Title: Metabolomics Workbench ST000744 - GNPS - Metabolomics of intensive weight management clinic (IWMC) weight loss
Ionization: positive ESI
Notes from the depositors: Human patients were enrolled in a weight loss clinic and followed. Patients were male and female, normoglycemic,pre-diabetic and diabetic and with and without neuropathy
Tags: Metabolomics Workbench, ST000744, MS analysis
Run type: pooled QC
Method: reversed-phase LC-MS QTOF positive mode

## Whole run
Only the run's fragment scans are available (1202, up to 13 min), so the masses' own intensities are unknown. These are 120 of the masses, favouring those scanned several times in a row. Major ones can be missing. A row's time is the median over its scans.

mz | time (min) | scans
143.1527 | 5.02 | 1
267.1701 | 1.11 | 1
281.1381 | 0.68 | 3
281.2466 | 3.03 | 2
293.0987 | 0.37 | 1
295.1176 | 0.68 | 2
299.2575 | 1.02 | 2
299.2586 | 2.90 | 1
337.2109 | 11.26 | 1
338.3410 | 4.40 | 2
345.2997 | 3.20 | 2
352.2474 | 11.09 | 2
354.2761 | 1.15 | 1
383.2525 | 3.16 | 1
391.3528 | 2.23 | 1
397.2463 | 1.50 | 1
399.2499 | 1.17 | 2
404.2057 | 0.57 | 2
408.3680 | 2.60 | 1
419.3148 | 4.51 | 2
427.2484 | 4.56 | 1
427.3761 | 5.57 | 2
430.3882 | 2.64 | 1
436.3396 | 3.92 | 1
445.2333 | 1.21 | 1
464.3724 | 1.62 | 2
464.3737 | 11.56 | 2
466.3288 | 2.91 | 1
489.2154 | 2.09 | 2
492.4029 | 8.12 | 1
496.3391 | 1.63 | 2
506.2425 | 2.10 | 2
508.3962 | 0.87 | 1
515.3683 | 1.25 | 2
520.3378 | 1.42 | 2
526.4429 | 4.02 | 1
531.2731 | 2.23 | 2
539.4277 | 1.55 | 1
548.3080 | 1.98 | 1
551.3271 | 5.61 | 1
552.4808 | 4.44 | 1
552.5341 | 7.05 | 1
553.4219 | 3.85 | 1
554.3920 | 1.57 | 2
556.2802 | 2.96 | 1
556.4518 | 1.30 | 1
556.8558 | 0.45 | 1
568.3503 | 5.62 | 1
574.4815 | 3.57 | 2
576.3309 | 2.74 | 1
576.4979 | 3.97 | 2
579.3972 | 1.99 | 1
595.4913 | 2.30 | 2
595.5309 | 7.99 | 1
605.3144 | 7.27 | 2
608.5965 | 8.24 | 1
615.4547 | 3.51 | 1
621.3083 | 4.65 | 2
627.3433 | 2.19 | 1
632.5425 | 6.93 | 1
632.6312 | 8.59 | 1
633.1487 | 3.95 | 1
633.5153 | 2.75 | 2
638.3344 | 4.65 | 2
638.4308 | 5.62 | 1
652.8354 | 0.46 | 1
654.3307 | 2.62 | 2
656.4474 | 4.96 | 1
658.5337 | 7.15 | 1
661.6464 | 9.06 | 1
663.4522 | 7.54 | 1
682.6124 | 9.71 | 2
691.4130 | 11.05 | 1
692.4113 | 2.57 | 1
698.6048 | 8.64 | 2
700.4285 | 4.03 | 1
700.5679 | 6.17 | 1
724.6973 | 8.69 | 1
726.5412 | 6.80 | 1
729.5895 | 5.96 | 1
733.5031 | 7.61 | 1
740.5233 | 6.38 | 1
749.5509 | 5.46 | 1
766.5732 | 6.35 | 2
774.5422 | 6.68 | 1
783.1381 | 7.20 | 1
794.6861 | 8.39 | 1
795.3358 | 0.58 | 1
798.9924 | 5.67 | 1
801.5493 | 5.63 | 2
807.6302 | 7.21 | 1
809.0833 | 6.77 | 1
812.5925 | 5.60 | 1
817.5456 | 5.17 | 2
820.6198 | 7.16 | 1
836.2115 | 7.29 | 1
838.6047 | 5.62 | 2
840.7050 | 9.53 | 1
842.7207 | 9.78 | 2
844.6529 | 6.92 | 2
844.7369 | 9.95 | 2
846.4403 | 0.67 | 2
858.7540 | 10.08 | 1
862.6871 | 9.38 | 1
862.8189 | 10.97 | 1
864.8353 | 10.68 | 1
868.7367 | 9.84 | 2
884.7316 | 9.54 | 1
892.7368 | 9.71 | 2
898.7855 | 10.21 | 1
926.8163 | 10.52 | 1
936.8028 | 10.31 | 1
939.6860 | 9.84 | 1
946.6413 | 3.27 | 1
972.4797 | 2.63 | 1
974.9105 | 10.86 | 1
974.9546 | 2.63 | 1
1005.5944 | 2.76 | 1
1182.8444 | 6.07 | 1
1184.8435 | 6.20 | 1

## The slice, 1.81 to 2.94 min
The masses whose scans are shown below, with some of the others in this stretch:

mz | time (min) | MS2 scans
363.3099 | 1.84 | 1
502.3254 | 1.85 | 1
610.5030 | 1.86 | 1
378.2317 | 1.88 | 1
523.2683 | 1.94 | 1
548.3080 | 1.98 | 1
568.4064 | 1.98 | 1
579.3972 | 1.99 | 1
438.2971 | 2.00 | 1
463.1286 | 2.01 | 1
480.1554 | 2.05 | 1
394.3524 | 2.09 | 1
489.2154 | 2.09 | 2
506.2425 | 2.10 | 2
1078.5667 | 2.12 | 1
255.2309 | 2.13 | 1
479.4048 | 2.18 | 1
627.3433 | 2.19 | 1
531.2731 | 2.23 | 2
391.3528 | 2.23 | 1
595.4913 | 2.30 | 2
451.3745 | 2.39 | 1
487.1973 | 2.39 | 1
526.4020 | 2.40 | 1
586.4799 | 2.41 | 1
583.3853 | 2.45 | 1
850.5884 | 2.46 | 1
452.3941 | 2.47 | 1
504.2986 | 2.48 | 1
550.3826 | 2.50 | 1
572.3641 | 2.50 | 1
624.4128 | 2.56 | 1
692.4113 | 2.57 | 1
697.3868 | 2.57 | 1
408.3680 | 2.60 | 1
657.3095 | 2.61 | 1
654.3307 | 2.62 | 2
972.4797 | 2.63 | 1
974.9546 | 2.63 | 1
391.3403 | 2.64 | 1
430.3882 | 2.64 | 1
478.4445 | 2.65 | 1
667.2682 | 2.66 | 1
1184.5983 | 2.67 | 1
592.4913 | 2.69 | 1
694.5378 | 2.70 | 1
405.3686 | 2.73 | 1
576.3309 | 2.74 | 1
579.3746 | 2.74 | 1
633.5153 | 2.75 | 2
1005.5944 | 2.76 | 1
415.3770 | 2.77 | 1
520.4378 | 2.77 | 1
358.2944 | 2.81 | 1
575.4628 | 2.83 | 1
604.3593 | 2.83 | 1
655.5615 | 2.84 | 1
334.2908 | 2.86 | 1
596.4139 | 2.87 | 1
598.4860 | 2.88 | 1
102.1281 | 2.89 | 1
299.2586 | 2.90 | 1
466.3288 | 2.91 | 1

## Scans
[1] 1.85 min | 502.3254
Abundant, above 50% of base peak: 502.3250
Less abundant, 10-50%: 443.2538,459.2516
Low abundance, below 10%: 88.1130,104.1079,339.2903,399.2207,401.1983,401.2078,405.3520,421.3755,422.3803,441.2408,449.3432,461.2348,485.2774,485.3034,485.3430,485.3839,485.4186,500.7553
Likely the lipid LPC O-16:1 (C24H50NO6P, [M+Na]+).
Assigned peaks:
  104.1079 C5H14NO+
  339.2903 C21H39O3+
  405.3520 C23H50O3P+ loss of CNNaO3
  443.2538 C21H41NaO6P+ loss of C3H9N
  502.3250 precursor

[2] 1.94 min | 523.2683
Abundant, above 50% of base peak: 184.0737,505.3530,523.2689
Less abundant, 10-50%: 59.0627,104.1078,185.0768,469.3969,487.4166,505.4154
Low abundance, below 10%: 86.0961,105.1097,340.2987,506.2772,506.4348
Tentative composition C23H45N2O7P2+. This ion alone may not settle the call.

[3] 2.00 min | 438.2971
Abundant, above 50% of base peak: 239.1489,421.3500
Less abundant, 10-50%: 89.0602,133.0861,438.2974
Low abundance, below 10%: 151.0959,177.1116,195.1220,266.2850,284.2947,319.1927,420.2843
Tentative composition C21H45NO6P+.

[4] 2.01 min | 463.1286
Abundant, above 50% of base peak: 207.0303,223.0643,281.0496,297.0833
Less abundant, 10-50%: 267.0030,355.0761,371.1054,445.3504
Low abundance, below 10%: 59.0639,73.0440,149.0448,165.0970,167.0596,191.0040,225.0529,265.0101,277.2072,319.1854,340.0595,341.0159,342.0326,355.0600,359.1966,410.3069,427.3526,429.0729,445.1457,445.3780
Likely siloxane background ion.

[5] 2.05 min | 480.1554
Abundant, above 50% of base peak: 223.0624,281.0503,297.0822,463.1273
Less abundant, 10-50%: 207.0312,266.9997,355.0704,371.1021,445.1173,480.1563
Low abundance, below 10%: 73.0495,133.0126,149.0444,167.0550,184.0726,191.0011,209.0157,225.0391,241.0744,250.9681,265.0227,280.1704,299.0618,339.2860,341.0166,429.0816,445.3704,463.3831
Neutral losses: NH3 to 463.1273, H2O + NH3 to 445.1173.

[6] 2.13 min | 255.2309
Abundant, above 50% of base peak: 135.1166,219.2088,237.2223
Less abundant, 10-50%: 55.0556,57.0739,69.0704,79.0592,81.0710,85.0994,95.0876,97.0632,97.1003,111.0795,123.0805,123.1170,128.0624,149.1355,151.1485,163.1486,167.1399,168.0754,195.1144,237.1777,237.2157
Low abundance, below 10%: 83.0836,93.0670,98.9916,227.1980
Small ions: 151.1485 C11H19+, 123.1170 C9H15+, 97.1003 C7H13+, 81.0710 C6H9+, 69.0704 C5H9+.

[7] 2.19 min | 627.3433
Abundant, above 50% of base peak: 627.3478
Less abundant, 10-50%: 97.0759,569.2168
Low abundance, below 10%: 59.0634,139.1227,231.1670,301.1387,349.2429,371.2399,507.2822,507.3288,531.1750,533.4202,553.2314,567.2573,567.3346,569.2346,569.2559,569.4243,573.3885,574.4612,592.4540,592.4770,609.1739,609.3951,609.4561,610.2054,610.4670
Small ions: 139.1227 C8H15N2+, 97.0759 C5H9N2+.

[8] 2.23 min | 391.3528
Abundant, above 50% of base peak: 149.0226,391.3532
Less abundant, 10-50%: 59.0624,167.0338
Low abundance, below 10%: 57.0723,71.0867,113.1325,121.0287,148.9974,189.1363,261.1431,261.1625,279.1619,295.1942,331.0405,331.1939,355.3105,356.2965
The ion is C21H47N2O4+. This ion alone may not settle the call.

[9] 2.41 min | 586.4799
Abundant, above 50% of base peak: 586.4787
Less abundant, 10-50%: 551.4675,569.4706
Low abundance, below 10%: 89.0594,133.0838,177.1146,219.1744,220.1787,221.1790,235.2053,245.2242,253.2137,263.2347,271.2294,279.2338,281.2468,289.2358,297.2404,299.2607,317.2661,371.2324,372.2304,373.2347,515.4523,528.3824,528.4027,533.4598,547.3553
Small ions: 89.0594 C4H9O2+.

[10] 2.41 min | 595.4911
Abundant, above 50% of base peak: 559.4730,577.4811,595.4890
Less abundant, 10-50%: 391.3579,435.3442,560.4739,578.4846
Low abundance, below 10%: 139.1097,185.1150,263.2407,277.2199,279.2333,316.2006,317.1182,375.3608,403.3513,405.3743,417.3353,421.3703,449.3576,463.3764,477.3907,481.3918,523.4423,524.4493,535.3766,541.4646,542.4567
C36H67O6+; most likely C36H66O6 as [M+H]+. No structure assigned.
Assigned peaks:
  279.2333 C18H31O2+
  391.3579 C26H47O2+
  405.3743 C27H49O2+ loss of C9H18O4
  421.3703 C27H49O3+ loss of C9H18O3
  435.3442 C27H47O4+ loss of C9H20O2
  541.4646 C36H61O3+ loss of 3 H2O
  559.4730 C36H63O4+ loss of 2 H2O
  577.4811 C36H65O5+ loss of H2O
  595.4890 precursor

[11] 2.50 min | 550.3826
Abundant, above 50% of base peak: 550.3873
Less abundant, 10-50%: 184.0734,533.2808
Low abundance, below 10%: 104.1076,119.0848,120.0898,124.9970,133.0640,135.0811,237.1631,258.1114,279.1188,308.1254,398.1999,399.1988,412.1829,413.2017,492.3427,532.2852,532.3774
Level 3: LPC 20:1 | C28H56NO7P | [M+H]+.
Assigned peaks:
  104.1076 C5H14NO+
  119.0848 C9H11+
  133.0640 C9H9O+
  184.0734 C5H15NO4P+
  492.3427 C25H51NO6P+ loss of C3H6O
  532.3774 C28H55NO6P+ loss of H2O
  550.3873 precursor

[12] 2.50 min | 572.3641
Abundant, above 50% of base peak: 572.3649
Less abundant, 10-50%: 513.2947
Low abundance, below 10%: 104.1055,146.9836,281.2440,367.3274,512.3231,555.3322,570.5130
Appears at about the same time as scan 11, and the two masses fit one molecule, C28H56NO7P, as [M+H]+ there and [M+Na]+ here. The ion is then C28H56NNaO7P+.
Assigned peaks:
  513.2947 C25H47NaO7P+ loss of C3H9N
  572.3649 precursor

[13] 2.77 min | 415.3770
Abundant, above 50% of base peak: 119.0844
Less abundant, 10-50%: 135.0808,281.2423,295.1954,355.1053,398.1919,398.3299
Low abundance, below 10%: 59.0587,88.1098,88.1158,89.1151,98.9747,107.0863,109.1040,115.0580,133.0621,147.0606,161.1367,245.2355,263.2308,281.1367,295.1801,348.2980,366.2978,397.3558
Candidate ion formulas, none certain: C25H51O4+ 0.17.

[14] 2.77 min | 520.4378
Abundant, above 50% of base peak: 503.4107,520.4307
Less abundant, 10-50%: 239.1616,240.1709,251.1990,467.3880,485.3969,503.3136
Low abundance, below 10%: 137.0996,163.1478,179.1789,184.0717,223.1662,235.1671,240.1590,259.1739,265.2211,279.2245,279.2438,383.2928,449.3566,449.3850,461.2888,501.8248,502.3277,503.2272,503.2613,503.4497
Neutral losses: NH3 to 503.4107. Candidate ion formulas, none certain: C32H58NO4+ 0.29.

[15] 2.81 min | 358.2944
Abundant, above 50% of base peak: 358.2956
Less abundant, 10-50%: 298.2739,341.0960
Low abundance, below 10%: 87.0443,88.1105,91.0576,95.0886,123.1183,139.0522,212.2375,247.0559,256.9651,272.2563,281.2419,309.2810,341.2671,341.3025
Tentative composition C20H40NO4+.

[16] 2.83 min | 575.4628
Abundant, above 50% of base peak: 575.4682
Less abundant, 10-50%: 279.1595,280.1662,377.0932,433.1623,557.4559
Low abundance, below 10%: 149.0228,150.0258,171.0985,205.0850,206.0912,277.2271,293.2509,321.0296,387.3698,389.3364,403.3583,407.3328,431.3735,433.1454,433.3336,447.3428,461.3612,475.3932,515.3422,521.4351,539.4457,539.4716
Tentative composition C36H63O5+. The call may need more than this one scan.
Assigned peaks:
  149.0228 C8H5O3+
  205.0850 C12H13O3+
  279.1595 C16H23O4+
  280.1662 C16H24O4+•
  403.3583 C27H47O2+ loss of C9H16O3
  431.3735 C25H51O5+ loss of C11H12
  461.3612 C29H49O4+ loss of C7H14O
  475.3932 C34H51O+
  521.4351 C36H57O2+ loss of 3 H2O
  539.4457 C36H59O3+ loss of 2 H2O
  557.4559 C36H61O4+ loss of H2O
  575.4682 precursor

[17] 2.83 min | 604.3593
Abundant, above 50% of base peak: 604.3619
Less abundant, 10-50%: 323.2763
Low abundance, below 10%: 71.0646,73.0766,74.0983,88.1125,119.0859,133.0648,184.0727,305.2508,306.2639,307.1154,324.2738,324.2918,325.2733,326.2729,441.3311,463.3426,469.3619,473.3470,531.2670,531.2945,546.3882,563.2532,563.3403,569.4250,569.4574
Tentative composition C30H55NO9P+. The call may need more than this one scan.

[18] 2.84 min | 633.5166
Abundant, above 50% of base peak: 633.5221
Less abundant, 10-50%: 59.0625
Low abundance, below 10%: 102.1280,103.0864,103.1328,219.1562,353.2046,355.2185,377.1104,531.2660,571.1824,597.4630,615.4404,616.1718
Small ions: 103.0864 C4H11N2O+, 102.1280 C6H16N+.

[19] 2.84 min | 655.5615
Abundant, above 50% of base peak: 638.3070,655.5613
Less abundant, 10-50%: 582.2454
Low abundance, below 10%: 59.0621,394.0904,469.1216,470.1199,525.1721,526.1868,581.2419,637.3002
The ion is C38H75N2O6+. This ion alone may not settle the call.

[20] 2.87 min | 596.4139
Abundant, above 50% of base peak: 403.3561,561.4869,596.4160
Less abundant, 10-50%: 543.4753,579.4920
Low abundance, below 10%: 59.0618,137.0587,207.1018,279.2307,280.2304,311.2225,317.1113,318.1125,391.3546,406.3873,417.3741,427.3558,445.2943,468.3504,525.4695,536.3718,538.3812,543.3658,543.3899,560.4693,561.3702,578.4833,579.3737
Tentative composition C33H58NO8+.

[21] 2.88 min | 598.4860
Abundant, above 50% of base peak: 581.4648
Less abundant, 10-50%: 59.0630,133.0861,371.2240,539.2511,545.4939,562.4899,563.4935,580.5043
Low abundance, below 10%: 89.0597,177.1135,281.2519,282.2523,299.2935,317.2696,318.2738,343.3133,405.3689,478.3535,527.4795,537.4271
[M+NH4]+ of C31H64O9; a weak lead is CCCCCCCCCCCCCCCOCCOCCOCCOCCOCCOCCOCCOCCO or something close to it.

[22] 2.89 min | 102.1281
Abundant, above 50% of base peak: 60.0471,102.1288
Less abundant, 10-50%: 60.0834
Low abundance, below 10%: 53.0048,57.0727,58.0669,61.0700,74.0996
Tentative composition C6H16N+.

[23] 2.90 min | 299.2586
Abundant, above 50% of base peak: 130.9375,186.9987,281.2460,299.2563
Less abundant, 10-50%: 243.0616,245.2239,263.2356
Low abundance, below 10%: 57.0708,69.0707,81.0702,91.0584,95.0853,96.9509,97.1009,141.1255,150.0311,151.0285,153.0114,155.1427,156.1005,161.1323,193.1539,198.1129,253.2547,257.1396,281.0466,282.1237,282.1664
Tentative composition C18H35O3+. This ion alone may not settle the call.

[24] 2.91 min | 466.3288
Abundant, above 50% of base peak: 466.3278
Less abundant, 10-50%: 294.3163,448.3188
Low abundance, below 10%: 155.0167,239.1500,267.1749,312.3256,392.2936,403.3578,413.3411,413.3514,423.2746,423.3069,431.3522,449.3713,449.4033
Likely the lipid LPE O-18:1 (C23H48NO6P, [M+H]+).
Assigned peaks:
  294.3163 C20H40N+ loss of C3H9O6P
  312.3256 C20H42NO+ loss of C3H7O5P
  392.2936 C20H43NO4P+ loss of C3H6O2
  448.3188 C23H47NO5P+ loss of H2O
  466.3278 precursor

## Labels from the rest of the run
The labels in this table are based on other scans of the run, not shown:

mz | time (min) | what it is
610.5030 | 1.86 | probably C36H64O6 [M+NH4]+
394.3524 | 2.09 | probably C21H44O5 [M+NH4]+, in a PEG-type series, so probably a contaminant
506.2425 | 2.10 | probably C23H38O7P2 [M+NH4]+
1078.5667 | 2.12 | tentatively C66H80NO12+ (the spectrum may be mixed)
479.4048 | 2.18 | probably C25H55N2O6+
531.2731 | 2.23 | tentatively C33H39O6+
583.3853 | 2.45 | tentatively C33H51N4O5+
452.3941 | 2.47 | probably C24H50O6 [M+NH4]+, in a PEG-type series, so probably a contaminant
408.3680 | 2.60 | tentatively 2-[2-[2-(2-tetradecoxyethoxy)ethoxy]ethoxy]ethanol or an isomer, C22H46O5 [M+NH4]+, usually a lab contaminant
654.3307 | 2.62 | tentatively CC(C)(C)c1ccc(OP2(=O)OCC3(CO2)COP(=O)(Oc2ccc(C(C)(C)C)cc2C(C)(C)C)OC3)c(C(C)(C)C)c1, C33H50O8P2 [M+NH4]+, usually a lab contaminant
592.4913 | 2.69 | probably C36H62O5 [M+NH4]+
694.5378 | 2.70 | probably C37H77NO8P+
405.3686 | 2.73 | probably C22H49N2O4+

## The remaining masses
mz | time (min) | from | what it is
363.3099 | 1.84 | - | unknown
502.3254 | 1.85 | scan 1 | likely LPC O-16:1, C24H50NO6P [M+Na]+
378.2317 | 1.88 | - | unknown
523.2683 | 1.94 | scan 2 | tentatively C23H45N2O7P2+
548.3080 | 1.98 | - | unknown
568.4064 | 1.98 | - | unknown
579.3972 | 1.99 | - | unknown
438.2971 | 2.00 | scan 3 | tentatively C21H45NO6P+
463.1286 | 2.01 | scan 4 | probably a siloxane background ion
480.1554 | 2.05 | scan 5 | unknown
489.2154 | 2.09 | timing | probably [M+H]+ of the molecule that gives 506.2425 (C23H38O7P2)
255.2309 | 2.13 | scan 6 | unknown
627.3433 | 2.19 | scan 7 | unknown
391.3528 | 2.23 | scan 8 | probably C21H47N2O4+
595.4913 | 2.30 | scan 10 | probably C36H66O6 [M+H]+
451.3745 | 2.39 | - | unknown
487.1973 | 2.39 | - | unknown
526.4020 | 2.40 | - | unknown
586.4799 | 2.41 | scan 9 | unknown
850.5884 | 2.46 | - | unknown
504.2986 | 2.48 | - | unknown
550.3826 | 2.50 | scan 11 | LPC 20:1, C28H56NO7P [M+H]+
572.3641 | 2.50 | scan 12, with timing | probably [M+Na]+ of the molecule that gives 550.3826 (LPC 20:1)
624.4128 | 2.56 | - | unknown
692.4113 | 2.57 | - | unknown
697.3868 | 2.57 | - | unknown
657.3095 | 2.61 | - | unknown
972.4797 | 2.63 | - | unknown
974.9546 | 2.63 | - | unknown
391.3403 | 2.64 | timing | probably [M+H]+ of the molecule that gives 408.3680 (C22H46O5), usually a lab contaminant
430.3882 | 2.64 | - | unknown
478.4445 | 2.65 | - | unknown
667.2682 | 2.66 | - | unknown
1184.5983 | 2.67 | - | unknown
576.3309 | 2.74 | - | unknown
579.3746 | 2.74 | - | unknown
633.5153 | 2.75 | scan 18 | unknown
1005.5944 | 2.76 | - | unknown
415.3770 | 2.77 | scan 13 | unknown
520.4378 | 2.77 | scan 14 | unknown
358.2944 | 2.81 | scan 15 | tentatively C20H40NO4+
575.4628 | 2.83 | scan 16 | tentatively C36H63O5+
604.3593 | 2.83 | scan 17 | tentatively C30H55NO9P+
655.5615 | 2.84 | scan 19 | probably C38H75N2O6+
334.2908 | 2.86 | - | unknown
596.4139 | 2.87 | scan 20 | tentatively C33H58NO8+
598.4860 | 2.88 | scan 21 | tentatively CCCCCCCCCCCCCCCOCCOCCOCCOCCOCCOCCOCCOCCO or an isomer, C31H64O9 [M+NH4]+, usually a lab contaminant
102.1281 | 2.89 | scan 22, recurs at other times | tentatively C6H16N+ (perhaps background, or a peak's tail)
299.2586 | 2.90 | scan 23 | tentatively C18H35O3+
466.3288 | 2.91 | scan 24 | likely LPE O-18:1, C23H48NO6P [M+H]+

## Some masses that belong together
- At 2.10 min, 2 masses probably come from one molecule, C23H38O7P2: 506.2425 [M+NH4]+ and 489.2154 [M+H]+.
- At 2.50 min, 2 masses probably come from one molecule, LPC 20:1 (C28H56NO7P): 550.3826 [M+H]+ and 572.3641 [M+Na]+.
- At 2.60 min, 2 masses probably come from one molecule, tentatively 2-[2-[2-(2-tetradecoxyethoxy)ethoxy]ethoxy]ethanol or an isomer (C22H46O5), usually a lab contaminant: 408.3680 [M+NH4]+ and 391.3403 [M+H]+.